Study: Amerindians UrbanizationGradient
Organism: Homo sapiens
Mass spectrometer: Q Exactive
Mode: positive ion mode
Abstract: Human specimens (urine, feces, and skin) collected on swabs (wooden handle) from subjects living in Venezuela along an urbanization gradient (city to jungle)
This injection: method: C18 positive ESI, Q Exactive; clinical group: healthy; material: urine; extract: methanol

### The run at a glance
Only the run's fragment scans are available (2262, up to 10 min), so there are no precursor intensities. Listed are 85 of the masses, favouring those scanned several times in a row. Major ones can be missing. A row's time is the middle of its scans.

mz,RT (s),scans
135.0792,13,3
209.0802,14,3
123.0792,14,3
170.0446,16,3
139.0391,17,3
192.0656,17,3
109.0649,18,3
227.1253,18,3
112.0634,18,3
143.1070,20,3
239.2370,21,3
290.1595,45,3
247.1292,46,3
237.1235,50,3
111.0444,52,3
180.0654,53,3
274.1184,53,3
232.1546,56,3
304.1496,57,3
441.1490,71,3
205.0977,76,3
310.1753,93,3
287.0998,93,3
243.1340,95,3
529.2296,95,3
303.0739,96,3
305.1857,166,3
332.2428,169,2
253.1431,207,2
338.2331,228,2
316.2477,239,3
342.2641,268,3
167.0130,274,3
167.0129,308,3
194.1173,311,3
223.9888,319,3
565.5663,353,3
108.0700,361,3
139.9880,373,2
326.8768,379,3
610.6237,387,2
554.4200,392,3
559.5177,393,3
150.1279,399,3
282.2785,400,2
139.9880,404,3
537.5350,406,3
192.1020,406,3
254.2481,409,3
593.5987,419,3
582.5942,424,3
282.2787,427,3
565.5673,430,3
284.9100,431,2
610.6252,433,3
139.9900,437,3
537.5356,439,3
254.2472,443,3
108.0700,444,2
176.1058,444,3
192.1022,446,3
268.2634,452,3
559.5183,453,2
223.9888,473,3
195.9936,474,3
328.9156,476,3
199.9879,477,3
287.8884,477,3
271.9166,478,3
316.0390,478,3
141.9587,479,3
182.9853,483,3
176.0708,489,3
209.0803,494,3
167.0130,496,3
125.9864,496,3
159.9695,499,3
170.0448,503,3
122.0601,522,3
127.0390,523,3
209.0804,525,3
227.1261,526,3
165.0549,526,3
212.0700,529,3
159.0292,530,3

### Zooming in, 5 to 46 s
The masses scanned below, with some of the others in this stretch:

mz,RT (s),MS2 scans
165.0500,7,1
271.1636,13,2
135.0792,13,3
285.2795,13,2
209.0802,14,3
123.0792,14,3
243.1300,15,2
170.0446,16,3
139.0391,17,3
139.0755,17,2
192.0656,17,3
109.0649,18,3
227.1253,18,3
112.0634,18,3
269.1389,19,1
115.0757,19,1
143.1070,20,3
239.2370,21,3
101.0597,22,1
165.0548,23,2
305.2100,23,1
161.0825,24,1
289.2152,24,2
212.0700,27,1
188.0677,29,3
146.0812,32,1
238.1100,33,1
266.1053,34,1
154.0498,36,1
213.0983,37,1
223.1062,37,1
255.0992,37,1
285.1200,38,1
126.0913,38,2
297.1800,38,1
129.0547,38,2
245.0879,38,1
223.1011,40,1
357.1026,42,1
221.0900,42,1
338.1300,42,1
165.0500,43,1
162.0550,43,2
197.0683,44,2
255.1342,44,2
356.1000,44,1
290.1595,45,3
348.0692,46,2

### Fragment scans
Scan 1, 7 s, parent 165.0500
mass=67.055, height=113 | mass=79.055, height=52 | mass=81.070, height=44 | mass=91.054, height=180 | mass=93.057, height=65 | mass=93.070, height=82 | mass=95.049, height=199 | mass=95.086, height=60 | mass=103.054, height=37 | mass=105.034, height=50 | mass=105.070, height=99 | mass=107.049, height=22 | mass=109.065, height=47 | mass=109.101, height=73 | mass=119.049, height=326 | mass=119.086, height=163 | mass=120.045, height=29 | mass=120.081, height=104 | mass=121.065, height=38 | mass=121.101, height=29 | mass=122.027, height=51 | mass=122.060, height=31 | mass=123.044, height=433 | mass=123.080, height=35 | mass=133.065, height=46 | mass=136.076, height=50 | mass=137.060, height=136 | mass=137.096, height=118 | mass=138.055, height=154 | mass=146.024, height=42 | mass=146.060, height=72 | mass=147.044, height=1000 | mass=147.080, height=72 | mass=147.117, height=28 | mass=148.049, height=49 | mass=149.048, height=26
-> Fragments with one fitting formula: 105.070 C8H9+, 91.054 C7H7+, 79.055 C6H7+. Commonly read as 91.054 (benzyl or tropylium), though other structures fit. No confident formula. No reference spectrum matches.

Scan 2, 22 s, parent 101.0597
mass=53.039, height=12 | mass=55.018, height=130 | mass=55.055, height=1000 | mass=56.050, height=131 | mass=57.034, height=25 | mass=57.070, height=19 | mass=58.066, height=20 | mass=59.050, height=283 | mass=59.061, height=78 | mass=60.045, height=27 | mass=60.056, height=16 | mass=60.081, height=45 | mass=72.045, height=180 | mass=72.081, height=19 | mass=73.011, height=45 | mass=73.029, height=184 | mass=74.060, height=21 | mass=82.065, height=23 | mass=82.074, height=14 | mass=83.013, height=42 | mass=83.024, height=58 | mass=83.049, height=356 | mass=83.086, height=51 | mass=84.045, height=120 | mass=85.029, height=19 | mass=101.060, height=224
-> C5H9O2+; most likely C5H8O2 as [M+H]+. No structure assigned. This scan alone may not settle the call.
Annotated peaks:
101.060: C5H9O2+ precursor
83.049: C5H7O+ loss of H2O
73.029: C3H5O2+ loss of C2H4
59.050: C3H7O+ loss of C2H2O
55.055: C4H7+ loss of CH2O2
55.018: C3H3O+ loss of C2H6O
Chance of each structure for C5H8O2 [M+H]+:
0.11 5-valerolactone, O=C1CCCCO1
0.05 2(3H)-Furanone, dihydro-3-methyl-, (R)-, CC1CCOC1=O
0.03 Gamma-Valerolactone, CC1CCC(=O)O1
0.81 not listed

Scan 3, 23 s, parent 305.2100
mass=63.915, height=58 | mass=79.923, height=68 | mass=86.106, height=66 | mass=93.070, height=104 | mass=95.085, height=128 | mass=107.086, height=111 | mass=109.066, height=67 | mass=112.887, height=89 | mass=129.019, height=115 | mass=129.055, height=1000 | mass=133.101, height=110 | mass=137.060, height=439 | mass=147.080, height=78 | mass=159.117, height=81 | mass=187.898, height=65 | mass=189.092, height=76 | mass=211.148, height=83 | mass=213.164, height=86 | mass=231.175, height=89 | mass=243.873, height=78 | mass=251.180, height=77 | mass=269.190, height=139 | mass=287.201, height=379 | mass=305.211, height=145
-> Ion formula probably C19H29O3+. Another ion of the same compound would help confirm this.
Annotated peaks:
305.211: C19H29O3+ precursor
287.201: C19H27O2+ loss of H2O
269.190: C19H25O+ loss of 2 H2O
251.180: C19H23+ loss of 3 H2O
231.175: C16H23O+ loss of C3H6O2
213.164: C16H21+ loss of C3H8O3
211.148: C16H19+
189.092: C12H13O2+ loss of C7H16O
159.117: C12H15+ loss of C7H14O3
147.080: C10H11O+ loss of C9H18O2
137.060: C8H9O2+ loss of C11H20O
133.101: C10H13+ loss of C9H16O3
129.055: C6H9O3+ loss of C13H20
109.066: C7H9O+ loss of C12H20O2
107.086: C8H11+ loss of C11H18O3
95.085: C7H11+
93.070: C7H9+

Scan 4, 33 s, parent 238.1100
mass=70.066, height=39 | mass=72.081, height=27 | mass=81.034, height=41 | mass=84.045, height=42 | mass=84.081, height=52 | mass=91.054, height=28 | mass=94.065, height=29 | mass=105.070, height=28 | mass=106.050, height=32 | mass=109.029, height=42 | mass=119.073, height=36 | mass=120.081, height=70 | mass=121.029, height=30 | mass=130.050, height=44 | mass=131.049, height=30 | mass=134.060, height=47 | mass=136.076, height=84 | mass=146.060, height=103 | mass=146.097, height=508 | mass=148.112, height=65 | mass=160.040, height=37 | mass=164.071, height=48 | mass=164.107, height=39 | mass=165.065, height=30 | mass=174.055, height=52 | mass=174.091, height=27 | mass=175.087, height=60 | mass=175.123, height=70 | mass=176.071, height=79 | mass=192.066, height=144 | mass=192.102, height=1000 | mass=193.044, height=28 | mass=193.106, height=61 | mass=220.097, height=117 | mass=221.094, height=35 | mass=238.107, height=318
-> Fragments with one fitting formula: 148.112 C10H14N+, 146.097 C10H12N+, 120.081 C8H10N+, 84.081 C5H10N+. No confident formula. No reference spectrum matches.

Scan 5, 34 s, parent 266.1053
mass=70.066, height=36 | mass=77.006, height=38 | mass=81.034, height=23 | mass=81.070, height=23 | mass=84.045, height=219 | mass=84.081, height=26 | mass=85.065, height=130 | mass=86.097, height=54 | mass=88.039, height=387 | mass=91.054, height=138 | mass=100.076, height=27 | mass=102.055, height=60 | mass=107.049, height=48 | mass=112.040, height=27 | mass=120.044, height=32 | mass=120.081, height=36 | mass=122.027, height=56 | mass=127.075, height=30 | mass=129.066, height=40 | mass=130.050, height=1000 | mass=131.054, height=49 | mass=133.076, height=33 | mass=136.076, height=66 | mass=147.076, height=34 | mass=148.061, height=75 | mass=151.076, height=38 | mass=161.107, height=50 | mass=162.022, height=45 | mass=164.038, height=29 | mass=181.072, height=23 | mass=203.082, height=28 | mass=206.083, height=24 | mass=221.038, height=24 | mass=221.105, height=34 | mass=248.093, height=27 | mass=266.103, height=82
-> C13H16NO5+; most likely C13H15NO5 as [M+H]+. No structure assigned.
Annotated peaks:
266.103: C13H16NO5+ precursor
148.061: C5H10NO4+ loss of C8H6O
136.076: C8H10NO+ loss of C5H6O4
130.050: C5H8NO3+ loss of C8H8O2
107.049: C7H7O+ loss of C6H9NO4
102.055: C4H8NO2+ loss of C9H8O3
91.054: C7H7+ loss of C6H9NO5
88.039: C3H6NO2+ loss of C10H10O3
86.097: C5H12N+ loss of C8H4O5
85.065: C5H9O+ loss of C8H7NO4
84.045: C4H6NO+ loss of C9H10O4

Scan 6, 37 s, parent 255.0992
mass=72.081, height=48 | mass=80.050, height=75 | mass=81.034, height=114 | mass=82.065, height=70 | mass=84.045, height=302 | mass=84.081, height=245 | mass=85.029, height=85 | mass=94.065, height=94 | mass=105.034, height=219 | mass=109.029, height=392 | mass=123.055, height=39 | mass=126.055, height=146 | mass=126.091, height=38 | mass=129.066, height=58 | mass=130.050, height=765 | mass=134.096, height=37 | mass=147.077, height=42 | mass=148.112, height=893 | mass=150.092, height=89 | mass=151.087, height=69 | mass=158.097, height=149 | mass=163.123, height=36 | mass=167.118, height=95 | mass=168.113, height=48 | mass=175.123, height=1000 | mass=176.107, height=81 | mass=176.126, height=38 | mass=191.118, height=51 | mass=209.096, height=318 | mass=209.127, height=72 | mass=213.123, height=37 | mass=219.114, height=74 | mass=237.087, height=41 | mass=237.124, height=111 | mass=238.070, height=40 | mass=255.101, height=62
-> Ion formula probably C11H15N2O5+. This scan alone may not settle the call.
Annotated peaks:
238.070: C11H12NO5+ loss of NH3
237.087: C11H13N2O4+ loss of H2O
167.118: C9H15N2O+ loss of C2O4
151.087: C8H11N2O+ loss of C3H4O4
150.092: C9H12NO+ loss of C2H3NO4
148.112: C10H14N+ loss of CHNO5
147.077: C5H11N2O3+ loss of C6H4O2
130.050: C5H8NO3+ loss of C6H7NO2
129.066: C5H9N2O2+ loss of C6H6O3
126.055: C6H8NO2+ loss of C5H7NO3
109.029: C6H5O2+ loss of C5H10N2O3
105.034: C7H5O+ loss of C4H10N2O4
94.065: C6H8N+ loss of C5H7NO5
85.029: C4H5O2+ loss of C7H10N2O3
84.081: C5H10N+ loss of C6H5NO5
84.045: C4H6NO+ loss of C7H9NO4
82.065: C5H8N+ loss of C6H7NO5
81.034: C5H5O+ loss of C6H10N2O4
80.050: C5H6N+ loss of C6H9NO5
72.081: C4H10N+ loss of C7H5NO5

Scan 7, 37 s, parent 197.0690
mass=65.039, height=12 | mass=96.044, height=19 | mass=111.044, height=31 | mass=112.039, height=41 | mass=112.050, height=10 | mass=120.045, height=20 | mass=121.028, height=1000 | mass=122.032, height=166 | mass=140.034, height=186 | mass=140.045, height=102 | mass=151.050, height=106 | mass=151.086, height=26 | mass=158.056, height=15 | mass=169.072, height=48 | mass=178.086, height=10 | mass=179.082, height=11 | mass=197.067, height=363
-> Fragments with one fitting formula: 140.034 C6H6NO3+. No confident formula. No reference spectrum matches.

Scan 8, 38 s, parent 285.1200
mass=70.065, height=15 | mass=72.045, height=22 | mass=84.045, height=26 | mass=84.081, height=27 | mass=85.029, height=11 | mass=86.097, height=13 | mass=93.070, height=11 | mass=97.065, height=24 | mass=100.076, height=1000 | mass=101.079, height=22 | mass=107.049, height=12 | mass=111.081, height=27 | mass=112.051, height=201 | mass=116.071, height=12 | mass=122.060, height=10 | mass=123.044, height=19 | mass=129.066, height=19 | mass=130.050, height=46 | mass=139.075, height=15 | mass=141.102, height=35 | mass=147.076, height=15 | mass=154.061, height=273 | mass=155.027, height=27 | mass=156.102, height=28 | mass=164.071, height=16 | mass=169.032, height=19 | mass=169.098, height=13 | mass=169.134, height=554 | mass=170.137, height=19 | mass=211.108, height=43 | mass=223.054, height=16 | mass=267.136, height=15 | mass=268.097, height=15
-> Tentative formulas, best first: C11H17N4O5+, score 0.84. Top candidate: [M+H]+ of C11H16N4O5. Under C11H17N4O5+: assigned ions: 211.108 C10H15N2O3+, 169.134 C9H17N2O+, 154.061 C6H8N3O2+, 130.050 C5H8NO3+, 112.051 C4H6N3O+, 100.076 C5H10NO+. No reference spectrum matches.

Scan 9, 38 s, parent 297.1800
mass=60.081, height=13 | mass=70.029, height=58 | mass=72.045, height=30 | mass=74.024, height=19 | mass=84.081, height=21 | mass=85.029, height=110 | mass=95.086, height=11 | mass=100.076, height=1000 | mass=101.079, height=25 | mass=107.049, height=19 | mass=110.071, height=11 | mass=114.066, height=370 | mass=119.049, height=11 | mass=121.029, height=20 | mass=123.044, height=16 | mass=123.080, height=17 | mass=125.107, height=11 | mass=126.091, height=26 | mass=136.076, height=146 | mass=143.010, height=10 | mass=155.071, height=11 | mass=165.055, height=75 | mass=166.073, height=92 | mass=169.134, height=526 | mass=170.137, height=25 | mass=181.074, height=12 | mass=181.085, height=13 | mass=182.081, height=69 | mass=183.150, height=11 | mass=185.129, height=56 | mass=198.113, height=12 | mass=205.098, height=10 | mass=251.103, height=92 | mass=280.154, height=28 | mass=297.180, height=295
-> Ion formula probably C15H25N2O4+.
Annotated peaks:
297.180: C15H25N2O4+ precursor
185.129: C9H17N2O2+ loss of C6H8O2
182.081: C9H12NO3+ loss of C6H13NO
169.134: C9H17N2O+ loss of C6H8O3
165.055: C9H9O3+ loss of C6H16N2O
136.076: C8H10NO+ loss of C7H15NO3
100.076: C5H10NO+ loss of C10H15NO3
85.029: C4H5O2+
70.029: C3H4NO+

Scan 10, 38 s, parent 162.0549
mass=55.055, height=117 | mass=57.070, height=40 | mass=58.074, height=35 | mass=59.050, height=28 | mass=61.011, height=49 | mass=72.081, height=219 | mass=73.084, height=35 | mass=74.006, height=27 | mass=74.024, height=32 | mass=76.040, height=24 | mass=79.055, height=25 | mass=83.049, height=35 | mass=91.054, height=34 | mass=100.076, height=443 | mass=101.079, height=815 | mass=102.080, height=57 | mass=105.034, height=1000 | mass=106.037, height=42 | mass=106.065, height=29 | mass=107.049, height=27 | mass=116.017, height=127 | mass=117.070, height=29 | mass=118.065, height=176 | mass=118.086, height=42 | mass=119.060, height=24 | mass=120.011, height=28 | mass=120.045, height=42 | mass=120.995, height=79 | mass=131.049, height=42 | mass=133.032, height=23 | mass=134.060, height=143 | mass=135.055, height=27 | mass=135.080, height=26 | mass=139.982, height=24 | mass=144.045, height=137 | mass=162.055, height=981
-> Ion formula probably C9H8NO2+.

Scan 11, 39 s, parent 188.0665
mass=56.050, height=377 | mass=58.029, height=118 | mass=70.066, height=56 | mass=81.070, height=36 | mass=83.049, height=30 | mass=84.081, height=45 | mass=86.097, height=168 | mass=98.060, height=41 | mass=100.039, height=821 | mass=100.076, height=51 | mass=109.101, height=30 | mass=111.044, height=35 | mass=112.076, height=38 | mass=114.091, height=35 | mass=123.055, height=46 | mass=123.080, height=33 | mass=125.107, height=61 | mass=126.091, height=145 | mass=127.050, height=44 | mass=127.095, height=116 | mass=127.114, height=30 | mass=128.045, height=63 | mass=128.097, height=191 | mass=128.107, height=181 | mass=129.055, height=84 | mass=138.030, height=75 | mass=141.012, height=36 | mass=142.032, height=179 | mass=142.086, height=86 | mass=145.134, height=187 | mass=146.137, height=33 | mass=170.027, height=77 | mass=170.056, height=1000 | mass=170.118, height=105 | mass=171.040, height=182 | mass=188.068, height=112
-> The ion is C6H10N3O4+. This scan alone may not settle the call.
Annotated peaks:
188.068: C6H10N3O4+ precursor
171.040: C6H7N2O4+ loss of NH3
170.056: C6H8N3O3+ loss of H2O
138.030: C5H4N3O2+
128.045: C4H6N3O2+ loss of C2H4O2
127.050: C5H7N2O2+ loss of CH3NO2
100.076: C5H10NO+ loss of CN2O3
100.039: C4H6NO2+ loss of C2H4N2O2
98.060: C5H8NO+ loss of CH2N2O3
84.081: C5H10N+ loss of CN2O4
70.066: C4H8N+ loss of C2H2N2O4
58.029: C2H4NO+ loss of C4H6N2O3
56.050: C3H6N+ loss of C3H4N2O4

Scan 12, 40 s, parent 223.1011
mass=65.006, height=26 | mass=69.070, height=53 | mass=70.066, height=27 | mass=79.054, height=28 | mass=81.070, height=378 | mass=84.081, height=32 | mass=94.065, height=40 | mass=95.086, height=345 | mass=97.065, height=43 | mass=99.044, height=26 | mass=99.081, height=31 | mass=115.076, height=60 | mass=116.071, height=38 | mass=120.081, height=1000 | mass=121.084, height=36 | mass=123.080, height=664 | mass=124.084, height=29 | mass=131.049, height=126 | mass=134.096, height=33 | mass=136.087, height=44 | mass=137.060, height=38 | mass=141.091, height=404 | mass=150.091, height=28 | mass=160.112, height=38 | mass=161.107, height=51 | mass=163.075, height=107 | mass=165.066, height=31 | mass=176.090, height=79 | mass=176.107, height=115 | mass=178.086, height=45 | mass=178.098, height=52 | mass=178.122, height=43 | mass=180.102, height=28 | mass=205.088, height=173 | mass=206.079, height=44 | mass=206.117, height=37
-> Fragments with one fitting formula: 161.107 C10H13N2+, 120.081 C8H10N+, 115.076 C6H11O2+, 95.086 C7H11+, 81.070 C6H9+, 69.070 C5H9+. Commonly read as 120.081 (phenylalanine immonium), though other structures fit. No confident formula. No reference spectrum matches.

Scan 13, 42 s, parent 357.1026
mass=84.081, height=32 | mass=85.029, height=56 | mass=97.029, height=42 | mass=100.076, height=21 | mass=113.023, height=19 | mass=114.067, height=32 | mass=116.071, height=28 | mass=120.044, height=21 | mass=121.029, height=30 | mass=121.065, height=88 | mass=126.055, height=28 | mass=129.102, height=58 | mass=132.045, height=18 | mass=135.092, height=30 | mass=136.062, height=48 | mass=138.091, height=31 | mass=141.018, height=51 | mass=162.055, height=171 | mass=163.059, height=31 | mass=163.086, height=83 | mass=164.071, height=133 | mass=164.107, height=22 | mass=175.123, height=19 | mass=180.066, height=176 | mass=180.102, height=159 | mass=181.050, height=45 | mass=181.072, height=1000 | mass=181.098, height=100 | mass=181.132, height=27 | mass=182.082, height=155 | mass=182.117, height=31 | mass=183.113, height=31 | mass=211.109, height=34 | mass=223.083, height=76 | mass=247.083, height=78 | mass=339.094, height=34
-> Ion formula probably C13H17N4O8+.
Annotated peaks:
247.083: C11H11N4O3+ loss of C2H6O5
223.083: C9H11N4O3+ loss of C4H6O5
182.082: C9H12NO3+ loss of C4H5N3O5
181.098: C9H13N2O2+ loss of C4H4N2O6
181.072: C7H9N4O2+ loss of C6H8O6
181.050: C9H9O4+ loss of C4H8N4O4
180.102: C10H14NO2+ loss of C3H3N3O6
180.066: C9H10NO3+ loss of C4H7N3O5
164.071: C9H10NO2+ loss of C4H7N3O6
163.086: C9H11N2O+ loss of C4H6N2O7
162.055: C9H8NO2+ loss of C4H9N3O6
141.018: C6H5O4+
129.102: C6H13N2O+
121.065: C8H9O+
97.029: C5H5O2+
85.029: C4H5O2+

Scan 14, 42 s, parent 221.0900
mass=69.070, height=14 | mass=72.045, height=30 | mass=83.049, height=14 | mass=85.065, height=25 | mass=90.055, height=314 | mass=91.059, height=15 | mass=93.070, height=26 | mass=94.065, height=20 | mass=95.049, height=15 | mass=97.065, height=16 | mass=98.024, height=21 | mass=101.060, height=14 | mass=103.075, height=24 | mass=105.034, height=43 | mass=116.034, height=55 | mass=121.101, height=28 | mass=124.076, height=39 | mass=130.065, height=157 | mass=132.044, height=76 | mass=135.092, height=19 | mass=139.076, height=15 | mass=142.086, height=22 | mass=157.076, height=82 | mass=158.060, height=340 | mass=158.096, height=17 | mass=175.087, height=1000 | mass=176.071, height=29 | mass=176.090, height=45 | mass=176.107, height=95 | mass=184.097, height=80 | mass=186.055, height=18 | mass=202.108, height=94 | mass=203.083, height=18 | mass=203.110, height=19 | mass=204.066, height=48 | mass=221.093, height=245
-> C11H13N2O3+; most likely C11H12N2O3 as [M+H]+. No structure assigned.
Annotated peaks:
221.093: C11H13N2O3+ precursor
204.066: C11H10NO3+ loss of NH3
175.087: C10H11N2O+ loss of CH2O2
158.060: C10H8NO+ loss of CH5NO2
157.076: C10H9N2+ loss of CH2O2 + H2O
132.044: C8H6NO+ loss of C3H7NO2
130.065: C9H8N+ loss of C2H5NO3
116.034: C4H6NO3+ loss of C7H7N
105.034: C7H5O+ loss of C4H8N2O2
90.055: C3H8NO2+ loss of C8H5NO

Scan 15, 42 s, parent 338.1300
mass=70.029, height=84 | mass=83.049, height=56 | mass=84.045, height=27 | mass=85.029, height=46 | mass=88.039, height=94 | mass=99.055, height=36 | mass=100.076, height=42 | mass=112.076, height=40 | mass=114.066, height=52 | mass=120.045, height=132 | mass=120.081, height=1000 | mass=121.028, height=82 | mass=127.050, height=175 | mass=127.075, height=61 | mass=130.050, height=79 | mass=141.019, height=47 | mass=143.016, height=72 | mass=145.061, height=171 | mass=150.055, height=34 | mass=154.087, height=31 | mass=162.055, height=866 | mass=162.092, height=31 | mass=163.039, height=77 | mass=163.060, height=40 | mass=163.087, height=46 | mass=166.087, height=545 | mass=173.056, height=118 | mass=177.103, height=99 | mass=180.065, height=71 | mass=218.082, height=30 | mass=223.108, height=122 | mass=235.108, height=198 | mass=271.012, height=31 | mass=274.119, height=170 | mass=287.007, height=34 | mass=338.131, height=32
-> Fragments with one fitting formula: 173.056 C6H9N2O4+, 145.061 C5H9N2O3+, 130.050 C5H8NO3+, 127.050 C5H7N2O2+, 120.081 C8H10N+, 114.066 C4H8N3O+, 88.039 C3H6NO2+, 83.049 C5H7O+, 70.029 C3H4NO+. Commonly read as 120.081 (phenylalanine immonium), though other structures fit. No confident formula. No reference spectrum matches.

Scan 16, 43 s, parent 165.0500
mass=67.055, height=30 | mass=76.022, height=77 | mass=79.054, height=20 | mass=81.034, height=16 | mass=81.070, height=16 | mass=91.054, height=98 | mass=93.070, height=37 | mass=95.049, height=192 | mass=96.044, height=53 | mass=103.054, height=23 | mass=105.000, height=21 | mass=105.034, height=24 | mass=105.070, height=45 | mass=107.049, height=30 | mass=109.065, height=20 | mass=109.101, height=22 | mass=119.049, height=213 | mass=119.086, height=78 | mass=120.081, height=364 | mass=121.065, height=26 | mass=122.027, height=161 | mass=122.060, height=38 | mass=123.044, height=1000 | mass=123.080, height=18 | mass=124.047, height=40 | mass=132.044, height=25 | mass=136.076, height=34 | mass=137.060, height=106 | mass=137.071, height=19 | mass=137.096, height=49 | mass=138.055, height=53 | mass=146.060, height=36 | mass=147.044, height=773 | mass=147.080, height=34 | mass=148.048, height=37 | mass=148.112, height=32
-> Fragments with one fitting formula: 96.044 C5H6NO+, 91.054 C7H7+. No confident formula. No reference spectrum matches.

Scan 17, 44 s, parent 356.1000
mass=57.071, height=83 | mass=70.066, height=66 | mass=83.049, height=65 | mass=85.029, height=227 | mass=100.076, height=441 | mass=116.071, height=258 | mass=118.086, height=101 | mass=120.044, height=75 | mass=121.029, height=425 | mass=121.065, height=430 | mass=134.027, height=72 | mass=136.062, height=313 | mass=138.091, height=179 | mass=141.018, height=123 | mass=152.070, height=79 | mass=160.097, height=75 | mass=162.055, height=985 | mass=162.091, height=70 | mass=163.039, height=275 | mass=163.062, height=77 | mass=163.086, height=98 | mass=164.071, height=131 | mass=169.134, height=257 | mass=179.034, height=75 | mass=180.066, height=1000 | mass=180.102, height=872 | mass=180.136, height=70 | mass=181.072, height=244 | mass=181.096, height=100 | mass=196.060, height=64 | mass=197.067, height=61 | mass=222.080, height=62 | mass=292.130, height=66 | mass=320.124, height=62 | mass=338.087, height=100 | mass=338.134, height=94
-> C15H18NO9+; most likely C15H17NO9 as [M+H]+. No structure assigned. Likely class: Organooxygen compounds.
Annotated peaks:
338.087: C15H16NO8+ loss of H2O
197.067: C6H13O7+ loss of C9H5NO2
196.060: C9H10NO4+ loss of C6H8O5
180.102: C10H14NO2+ loss of C5H4O7
180.066: C9H10NO3+ loss of C6H8O6
179.034: C9H7O4+ loss of C6H11NO5
164.071: C9H10NO2+ loss of C6H8O7
163.039: C9H7O3+ loss of C6H11NO6
162.091: C10H12NO+ loss of C5H6O8
162.055: C9H8NO2+ loss of C6H10O7
160.097: C7H14NO3+ loss of C8H4O6
152.070: C8H10NO2+
141.018: C6H5O4+
138.091: C8H12NO+
121.065: C8H9O+
121.029: C7H5O2+
120.044: C7H6NO+
118.086: C5H12NO2+
116.071: C5H10NO2+
100.076: C5H10NO+
85.029: C4H5O2+
83.049: C5H7O+
70.066: C4H8N+
57.071: C4H9+

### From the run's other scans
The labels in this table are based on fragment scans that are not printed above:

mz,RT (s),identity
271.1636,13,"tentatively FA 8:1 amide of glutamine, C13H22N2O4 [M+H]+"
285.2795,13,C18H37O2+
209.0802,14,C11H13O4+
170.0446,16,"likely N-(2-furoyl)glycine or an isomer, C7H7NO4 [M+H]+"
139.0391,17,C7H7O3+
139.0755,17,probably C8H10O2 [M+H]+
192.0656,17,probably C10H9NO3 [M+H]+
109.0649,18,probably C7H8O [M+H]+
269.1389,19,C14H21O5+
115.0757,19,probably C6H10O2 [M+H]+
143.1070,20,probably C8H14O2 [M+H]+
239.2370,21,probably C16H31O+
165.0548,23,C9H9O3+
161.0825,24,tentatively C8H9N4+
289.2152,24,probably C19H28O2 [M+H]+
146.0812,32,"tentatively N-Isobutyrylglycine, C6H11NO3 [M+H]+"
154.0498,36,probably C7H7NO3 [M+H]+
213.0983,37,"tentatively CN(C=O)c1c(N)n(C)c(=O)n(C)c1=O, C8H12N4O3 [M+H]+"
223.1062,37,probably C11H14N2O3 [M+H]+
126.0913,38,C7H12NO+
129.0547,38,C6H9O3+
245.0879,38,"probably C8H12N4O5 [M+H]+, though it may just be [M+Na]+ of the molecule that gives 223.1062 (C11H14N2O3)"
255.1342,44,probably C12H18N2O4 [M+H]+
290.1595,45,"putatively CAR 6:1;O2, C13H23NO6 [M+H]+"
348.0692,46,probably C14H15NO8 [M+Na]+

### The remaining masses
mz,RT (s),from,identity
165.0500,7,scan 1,not assigned
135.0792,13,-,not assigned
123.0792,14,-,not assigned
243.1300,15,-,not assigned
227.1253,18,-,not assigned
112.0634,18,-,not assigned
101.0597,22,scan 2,probably C5H8O2 [M+H]+
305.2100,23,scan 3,tentatively C19H29O3+
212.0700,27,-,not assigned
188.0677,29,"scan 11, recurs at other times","probably C6H10N3O4+ (perhaps background, or a peak's tail)"
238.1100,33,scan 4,not assigned
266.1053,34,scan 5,probably C13H15NO5 [M+H]+
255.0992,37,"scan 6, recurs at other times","tentatively C11H15N2O5+ (perhaps background, or a peak's tail)"
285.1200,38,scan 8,not assigned
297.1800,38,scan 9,tentatively C15H25N2O4+
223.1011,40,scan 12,not assigned
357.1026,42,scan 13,tentatively C13H17N4O8+
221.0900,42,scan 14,probably C11H12N2O3 [M+H]+
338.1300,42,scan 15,not assigned
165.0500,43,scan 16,not assigned
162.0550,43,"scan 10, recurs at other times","tentatively C9H8NO2+ (perhaps background, or a peak's tail)"
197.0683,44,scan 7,not assigned
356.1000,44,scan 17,probably C15H17NO9 [M+H]+